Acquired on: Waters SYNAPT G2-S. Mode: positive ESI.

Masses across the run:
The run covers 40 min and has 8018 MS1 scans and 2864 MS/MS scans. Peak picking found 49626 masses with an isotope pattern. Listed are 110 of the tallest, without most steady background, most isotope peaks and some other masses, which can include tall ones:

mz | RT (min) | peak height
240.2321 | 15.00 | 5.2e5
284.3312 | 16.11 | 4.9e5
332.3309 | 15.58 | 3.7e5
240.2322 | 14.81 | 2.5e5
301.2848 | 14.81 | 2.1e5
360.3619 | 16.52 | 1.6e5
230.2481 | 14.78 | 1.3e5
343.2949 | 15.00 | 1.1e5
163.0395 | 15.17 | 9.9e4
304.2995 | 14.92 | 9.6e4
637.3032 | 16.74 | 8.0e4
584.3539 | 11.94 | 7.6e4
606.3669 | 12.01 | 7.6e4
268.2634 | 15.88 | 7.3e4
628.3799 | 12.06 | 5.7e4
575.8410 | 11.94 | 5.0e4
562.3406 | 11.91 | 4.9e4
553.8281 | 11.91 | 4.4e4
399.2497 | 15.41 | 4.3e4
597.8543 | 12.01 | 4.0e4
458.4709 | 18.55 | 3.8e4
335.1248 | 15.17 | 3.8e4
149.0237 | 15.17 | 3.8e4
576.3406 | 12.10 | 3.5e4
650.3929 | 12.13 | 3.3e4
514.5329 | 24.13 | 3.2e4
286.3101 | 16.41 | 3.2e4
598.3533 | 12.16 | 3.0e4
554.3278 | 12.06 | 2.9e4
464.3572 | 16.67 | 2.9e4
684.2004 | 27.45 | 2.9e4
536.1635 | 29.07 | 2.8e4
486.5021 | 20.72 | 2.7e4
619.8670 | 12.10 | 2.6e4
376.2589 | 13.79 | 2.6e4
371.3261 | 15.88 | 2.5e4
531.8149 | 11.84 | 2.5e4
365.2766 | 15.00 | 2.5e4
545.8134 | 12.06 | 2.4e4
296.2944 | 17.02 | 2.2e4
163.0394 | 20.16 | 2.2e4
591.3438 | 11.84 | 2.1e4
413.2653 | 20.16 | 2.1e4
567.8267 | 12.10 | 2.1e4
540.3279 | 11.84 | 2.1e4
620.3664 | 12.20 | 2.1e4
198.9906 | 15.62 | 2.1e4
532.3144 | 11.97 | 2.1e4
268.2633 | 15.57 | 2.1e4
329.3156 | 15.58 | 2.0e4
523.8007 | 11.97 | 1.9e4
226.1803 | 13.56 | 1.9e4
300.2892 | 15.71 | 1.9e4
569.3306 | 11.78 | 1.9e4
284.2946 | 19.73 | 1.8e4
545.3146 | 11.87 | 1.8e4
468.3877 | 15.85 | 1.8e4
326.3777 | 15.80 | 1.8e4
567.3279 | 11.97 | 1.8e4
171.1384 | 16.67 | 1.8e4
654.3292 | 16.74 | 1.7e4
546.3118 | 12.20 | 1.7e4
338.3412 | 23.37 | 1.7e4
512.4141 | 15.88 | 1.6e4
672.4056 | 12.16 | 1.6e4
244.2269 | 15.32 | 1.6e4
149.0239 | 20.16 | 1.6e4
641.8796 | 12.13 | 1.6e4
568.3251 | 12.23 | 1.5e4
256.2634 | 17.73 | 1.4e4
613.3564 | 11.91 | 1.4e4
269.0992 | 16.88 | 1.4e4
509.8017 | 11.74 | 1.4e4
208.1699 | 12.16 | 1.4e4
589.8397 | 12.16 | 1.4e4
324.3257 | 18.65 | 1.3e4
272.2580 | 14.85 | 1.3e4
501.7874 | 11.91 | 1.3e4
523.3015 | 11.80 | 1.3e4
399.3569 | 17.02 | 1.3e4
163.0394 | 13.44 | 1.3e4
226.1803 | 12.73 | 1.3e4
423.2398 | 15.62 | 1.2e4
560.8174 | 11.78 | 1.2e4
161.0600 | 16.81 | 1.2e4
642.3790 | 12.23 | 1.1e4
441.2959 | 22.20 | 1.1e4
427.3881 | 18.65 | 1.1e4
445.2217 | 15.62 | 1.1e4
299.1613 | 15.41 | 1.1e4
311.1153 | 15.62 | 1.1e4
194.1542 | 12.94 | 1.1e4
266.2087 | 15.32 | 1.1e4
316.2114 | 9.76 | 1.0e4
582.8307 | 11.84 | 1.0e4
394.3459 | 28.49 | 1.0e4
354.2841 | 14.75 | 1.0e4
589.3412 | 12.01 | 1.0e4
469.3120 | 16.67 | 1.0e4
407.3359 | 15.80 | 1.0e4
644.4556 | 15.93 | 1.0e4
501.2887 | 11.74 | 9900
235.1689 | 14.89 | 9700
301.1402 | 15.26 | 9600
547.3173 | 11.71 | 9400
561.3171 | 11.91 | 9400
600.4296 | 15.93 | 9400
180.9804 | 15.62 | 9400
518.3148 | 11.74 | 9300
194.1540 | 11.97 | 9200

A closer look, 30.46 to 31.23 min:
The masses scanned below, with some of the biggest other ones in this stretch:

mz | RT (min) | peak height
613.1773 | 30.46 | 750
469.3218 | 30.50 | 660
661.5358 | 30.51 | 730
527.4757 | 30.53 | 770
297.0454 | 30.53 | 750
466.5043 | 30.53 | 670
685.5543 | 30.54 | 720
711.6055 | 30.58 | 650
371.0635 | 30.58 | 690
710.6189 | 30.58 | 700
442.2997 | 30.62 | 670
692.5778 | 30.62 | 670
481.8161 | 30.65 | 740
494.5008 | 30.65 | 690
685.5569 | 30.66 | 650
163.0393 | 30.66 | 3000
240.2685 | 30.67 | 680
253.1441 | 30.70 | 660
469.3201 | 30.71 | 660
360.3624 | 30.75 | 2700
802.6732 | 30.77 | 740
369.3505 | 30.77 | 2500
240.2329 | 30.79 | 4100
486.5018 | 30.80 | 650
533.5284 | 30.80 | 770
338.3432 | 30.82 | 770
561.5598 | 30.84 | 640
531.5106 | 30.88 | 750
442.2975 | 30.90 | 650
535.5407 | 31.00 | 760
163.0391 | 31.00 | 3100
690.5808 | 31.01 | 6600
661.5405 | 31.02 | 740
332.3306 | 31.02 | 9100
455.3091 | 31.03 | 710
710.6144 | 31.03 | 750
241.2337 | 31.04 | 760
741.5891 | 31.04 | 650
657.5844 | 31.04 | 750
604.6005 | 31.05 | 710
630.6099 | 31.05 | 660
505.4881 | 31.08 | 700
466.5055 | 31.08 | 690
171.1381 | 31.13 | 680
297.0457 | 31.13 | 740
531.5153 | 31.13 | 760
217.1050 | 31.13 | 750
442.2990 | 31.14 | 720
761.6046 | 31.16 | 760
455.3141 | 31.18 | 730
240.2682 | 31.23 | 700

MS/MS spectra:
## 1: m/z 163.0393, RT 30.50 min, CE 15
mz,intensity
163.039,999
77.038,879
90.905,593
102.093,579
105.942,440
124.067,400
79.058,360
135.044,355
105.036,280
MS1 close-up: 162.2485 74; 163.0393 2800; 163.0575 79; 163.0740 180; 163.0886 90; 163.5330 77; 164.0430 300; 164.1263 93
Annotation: Ion formula probably C9H7O3+. Much of the strong signal is not assigned to this ion.

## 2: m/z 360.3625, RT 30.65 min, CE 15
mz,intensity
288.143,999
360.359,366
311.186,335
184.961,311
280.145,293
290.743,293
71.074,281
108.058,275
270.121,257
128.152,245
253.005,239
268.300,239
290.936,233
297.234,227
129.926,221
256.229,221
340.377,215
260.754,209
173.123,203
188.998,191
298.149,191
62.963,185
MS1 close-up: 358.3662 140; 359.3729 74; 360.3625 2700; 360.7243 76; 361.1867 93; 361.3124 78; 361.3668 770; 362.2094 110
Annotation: No annotation.

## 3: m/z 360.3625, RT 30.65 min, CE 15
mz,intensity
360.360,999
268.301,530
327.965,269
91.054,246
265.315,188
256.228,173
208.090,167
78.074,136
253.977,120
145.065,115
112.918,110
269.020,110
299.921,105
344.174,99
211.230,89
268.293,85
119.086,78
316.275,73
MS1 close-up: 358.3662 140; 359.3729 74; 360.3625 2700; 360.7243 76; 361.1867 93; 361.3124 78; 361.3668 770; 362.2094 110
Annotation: [M]+ of C25H46N; a weak lead is Cetalkonium, CCCCCCCCCCCCCCCC[N+](C)(C)Cc1ccccc1 or something close to it.

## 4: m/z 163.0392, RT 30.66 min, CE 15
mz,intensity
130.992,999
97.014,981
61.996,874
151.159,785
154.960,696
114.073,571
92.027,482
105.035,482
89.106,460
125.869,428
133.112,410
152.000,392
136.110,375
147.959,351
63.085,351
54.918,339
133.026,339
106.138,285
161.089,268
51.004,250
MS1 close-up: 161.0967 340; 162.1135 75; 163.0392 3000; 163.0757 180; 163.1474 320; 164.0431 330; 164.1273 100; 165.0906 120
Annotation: Ion formula probably C9H7O3+. A better scan would help confirm this. Much of the strong signal is not assigned to this ion.

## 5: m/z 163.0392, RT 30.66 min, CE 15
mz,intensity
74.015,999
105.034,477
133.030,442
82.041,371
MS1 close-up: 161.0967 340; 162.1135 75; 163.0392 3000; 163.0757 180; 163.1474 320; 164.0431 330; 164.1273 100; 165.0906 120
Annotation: Ion formula probably C9H7O3+. A better scan would help confirm this. (p = 0.75).
Fragment ions: 105.034 = C7H5O+ (C2H2O2 lost); 133.030 = C8H5O2+ (CH2O lost)
Structure candidates for C9H6O3 [M+H]+, most likely first: 7H-chromene-2,6-dione, O=C1C=c2ccc(=O)oc2=CC1: 0.07; 3-methyl-1-benzofuran-4,5-dione, Cc1coc2c1C(=O)C(=O)C=C2: 0.04; 3-methyl-1-benzofuran-2,6-dione, CC1=C2C=CC(=O)C=C2OC1=O: 0.03; other: 0.86

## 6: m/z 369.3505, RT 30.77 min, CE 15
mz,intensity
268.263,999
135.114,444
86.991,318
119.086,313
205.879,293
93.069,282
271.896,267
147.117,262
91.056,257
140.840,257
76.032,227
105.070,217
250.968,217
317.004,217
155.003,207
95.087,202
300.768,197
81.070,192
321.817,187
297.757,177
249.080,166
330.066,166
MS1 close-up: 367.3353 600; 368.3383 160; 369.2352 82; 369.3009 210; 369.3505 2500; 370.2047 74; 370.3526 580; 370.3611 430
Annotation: By mass alone: 119.086 C9H11+, 95.087 C7H11+, 81.070 C6H9+.

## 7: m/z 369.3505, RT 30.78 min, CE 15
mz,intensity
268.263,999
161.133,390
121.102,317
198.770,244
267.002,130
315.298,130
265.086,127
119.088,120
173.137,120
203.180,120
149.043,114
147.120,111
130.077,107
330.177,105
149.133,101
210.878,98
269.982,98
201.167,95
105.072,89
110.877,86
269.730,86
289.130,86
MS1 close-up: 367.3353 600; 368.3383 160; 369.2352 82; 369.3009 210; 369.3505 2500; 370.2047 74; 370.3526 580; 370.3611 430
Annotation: Ion formula probably C27H45+. The call may need more than this one scan. Much of the strong signal is not assigned to this ion.

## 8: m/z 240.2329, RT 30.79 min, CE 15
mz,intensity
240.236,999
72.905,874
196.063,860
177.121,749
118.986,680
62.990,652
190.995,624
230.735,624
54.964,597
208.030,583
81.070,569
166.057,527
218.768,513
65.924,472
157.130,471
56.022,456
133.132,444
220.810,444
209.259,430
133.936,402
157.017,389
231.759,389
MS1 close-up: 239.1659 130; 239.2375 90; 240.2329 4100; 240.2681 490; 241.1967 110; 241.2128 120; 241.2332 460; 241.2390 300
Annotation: No annotation.

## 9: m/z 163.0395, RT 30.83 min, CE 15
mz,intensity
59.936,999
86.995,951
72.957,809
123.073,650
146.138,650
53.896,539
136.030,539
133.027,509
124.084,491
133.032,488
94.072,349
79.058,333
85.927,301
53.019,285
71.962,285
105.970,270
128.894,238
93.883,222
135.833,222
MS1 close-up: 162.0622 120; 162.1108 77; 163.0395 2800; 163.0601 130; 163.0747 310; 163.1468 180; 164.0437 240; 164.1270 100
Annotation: Ion formula probably C9H7O3+. A better scan would help confirm this. Much of the strong signal is not assigned to this ion.

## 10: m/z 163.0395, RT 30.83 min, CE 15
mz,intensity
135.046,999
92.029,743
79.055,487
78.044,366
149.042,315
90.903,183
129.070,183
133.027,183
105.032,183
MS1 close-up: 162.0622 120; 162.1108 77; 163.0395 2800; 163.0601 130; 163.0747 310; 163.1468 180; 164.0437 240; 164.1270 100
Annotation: Ion formula probably C9H7O3+.

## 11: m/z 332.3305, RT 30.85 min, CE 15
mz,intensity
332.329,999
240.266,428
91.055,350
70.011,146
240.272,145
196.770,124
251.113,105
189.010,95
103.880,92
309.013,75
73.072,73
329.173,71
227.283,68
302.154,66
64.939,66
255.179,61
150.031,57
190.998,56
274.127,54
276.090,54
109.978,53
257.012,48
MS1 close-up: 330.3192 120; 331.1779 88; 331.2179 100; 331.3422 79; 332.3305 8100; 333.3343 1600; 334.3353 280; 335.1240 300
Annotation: [M]+ of C23H42N; a weak lead is Benzyl-dimethyl-tetradecylammonium, CCCCCCCCCCCCCC[N+](C)(C)Cc1ccccc1 or something close to it.

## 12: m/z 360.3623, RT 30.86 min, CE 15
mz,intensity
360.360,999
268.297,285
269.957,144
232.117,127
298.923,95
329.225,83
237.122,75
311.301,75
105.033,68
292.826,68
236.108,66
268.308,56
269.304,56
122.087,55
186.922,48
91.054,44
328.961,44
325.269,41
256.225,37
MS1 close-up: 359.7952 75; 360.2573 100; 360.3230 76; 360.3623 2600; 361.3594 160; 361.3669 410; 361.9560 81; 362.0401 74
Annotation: [M]+ of C25H46N; a weak lead is Cetalkonium, CCCCCCCCCCCCCCCC[N+](C)(C)Cc1ccccc1 or something close to it.

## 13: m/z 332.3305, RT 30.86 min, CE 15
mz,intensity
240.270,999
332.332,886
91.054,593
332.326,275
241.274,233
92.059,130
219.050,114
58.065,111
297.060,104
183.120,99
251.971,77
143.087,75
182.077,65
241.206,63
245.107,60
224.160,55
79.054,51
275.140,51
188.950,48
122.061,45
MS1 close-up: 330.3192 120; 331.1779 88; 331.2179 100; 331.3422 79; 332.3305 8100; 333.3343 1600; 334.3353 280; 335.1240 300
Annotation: [M]+ of C23H42N; a weak lead is Benzyl-dimethyl-tetradecylammonium, CCCCCCCCCCCCCC[N+](C)(C)Cc1ccccc1 or something close to it. A better scan would help confirm this. (p = 0.52).
Fragment ions: 58.065 = C3H8N+; 79.054 = C6H7+; 91.054 = C7H7+; 240.270 = C16H34N+ (C7H8 lost); 332.332 = precursor

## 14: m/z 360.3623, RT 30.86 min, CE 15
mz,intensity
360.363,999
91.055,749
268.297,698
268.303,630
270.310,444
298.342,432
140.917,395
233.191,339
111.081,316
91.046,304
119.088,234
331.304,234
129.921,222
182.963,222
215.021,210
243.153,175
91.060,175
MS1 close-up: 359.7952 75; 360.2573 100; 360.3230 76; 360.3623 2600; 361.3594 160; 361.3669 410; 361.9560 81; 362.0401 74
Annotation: [M]+ of C25H46N; a weak lead is Cetalkonium, CCCCCCCCCCCCCCCC[N+](C)(C)Cc1ccccc1 or something close to it. Much of the strong signal is not assigned to this ion.

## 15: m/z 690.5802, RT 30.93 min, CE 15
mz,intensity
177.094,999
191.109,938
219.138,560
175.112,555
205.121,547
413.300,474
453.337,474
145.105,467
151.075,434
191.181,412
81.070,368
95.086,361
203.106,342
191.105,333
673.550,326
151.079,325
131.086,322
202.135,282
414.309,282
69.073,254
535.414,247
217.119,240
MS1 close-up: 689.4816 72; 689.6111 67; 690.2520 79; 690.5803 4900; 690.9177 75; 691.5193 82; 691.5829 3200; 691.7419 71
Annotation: Mass differences fit NH3 to 673.550. By mass alone: 95.086 C7H11+, 81.070 C6H9+.

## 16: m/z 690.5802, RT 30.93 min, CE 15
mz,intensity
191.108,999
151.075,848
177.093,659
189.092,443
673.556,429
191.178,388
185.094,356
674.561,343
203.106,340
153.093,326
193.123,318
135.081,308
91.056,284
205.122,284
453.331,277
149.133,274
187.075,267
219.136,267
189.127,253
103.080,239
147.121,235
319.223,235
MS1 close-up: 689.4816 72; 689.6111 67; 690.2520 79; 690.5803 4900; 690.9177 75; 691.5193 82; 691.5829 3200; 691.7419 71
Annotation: Mass differences fit NH3 to 673.556. By mass alone: 149.133 C11H17+.

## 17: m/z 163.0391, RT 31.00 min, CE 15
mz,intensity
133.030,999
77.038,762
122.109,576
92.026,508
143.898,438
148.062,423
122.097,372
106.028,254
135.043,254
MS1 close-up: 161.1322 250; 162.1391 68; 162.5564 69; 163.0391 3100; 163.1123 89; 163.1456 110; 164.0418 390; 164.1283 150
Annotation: [M+H]+ of C9H6O3; a weak lead is 3-hydroxycumarine, O=c1oc2ccccc2cc1O or something close to it. (p = 0.65).
Fragment ions: 77.038 = C6H5+ (C3H2O3 lost); 133.030 = C8H5O2+ (CH2O lost); 135.043 = C8H7O2+ (CO lost)
Structure candidates for C9H6O3 [M+H]+, most likely first: 3-hydroxycumarine, O=c1oc2ccccc2cc1O: 0.47; other: 0.53

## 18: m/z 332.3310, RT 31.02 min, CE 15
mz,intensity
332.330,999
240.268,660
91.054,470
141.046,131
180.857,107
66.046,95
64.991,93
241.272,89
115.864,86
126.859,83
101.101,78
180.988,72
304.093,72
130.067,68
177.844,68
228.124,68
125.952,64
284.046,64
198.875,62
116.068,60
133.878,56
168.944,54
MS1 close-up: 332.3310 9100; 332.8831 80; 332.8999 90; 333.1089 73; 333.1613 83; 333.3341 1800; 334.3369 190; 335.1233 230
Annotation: [M]+ of C23H42N; a weak lead is Benzyl-dimethyl-tetradecylammonium, CCCCCCCCCCCCCC[N+](C)(C)Cc1ccccc1 or something close to it. (p = 0.62). Class: Benzene and substituted derivatives.
Fragment ions: 91.054 = C7H7+; 240.268 = C16H34N+ (C7H8 lost); 332.330 = precursor

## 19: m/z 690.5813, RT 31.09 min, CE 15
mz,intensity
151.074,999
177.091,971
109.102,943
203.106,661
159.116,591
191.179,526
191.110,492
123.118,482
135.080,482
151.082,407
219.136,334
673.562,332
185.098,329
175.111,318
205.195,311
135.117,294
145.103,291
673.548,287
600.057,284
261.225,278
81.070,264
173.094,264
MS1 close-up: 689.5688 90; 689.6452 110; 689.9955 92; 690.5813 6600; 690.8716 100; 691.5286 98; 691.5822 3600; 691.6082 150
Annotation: Mass differences fit NH3 to 673.548. By mass alone: 135.117 C10H15+, 109.102 C8H13+.

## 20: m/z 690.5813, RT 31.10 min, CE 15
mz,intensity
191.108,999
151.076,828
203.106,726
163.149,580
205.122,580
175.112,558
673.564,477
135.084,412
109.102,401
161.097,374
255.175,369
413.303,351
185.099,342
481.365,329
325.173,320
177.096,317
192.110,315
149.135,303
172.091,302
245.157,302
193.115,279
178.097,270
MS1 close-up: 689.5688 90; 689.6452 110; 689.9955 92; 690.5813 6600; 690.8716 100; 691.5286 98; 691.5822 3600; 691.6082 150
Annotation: By mass alone: 163.149 C12H19+, 109.102 C8H13+.

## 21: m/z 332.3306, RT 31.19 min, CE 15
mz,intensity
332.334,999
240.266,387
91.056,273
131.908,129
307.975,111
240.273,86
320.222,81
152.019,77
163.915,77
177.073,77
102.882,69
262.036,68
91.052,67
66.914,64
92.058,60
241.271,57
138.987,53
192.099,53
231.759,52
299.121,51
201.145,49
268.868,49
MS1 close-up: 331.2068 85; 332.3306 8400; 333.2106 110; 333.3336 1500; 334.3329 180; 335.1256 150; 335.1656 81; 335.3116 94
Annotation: [M]+ of C23H42N; a weak lead is Benzyl-dimethyl-tetradecylammonium, CCCCCCCCCCCCCC[N+](C)(C)Cc1ccccc1 or something close to it.

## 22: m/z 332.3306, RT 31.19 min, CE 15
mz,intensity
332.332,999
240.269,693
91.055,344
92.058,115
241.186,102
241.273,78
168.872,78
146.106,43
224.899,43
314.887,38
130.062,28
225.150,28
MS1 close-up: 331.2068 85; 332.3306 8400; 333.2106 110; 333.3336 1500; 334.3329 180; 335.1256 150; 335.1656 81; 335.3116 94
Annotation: [M]+ of C23H42N; a weak lead is Benzyl-dimethyl-tetradecylammonium, CCCCCCCCCCCCCC[N+](C)(C)Cc1ccccc1 or something close to it. A better scan would help confirm this. (p = 0.52).
Fragment ions: 91.055 = C7H7+; 240.269 = C16H34N+ (C7H8 lost); 332.332 = precursor

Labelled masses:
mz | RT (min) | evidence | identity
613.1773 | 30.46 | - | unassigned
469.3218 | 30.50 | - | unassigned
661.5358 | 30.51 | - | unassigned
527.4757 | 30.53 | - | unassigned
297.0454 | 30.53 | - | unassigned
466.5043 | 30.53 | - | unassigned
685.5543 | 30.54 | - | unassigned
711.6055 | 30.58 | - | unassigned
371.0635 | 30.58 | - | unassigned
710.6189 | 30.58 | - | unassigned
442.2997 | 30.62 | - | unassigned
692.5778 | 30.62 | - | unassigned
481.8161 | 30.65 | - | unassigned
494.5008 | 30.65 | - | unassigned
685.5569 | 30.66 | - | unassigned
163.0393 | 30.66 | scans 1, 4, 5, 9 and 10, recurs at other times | tentatively C9H7O3+ (the spectrum may be mixed) (perhaps background, or a peak's tail)
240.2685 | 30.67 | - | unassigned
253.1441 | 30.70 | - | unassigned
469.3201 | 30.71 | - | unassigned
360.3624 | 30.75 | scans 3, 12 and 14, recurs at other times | tentatively Cetalkonium or an isomer, C25H46N [M]+, usually a lab contaminant (perhaps background, or a peak's tail)
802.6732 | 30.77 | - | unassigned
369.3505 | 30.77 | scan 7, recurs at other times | tentatively C27H45+ (the spectrum may be mixed) (perhaps background, or a peak's tail)
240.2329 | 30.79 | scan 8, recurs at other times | unassigned (perhaps background, or a peak's tail)
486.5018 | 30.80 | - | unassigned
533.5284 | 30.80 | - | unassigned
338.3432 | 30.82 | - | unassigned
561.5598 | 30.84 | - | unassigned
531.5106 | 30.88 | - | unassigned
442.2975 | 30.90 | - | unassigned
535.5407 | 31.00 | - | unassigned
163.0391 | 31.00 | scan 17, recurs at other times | tentatively 3-hydroxycumarine or an isomer, C9H6O3 [M+H]+ (perhaps background, or a peak's tail)
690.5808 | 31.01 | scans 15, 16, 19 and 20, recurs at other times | unassigned (perhaps background, or a peak's tail)
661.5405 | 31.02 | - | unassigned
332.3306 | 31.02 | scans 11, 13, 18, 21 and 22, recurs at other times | tentatively Benzyl-dimethyl-tetradecylammonium or an isomer, C23H42N [M]+, usually a lab contaminant (perhaps background, or a peak's tail)
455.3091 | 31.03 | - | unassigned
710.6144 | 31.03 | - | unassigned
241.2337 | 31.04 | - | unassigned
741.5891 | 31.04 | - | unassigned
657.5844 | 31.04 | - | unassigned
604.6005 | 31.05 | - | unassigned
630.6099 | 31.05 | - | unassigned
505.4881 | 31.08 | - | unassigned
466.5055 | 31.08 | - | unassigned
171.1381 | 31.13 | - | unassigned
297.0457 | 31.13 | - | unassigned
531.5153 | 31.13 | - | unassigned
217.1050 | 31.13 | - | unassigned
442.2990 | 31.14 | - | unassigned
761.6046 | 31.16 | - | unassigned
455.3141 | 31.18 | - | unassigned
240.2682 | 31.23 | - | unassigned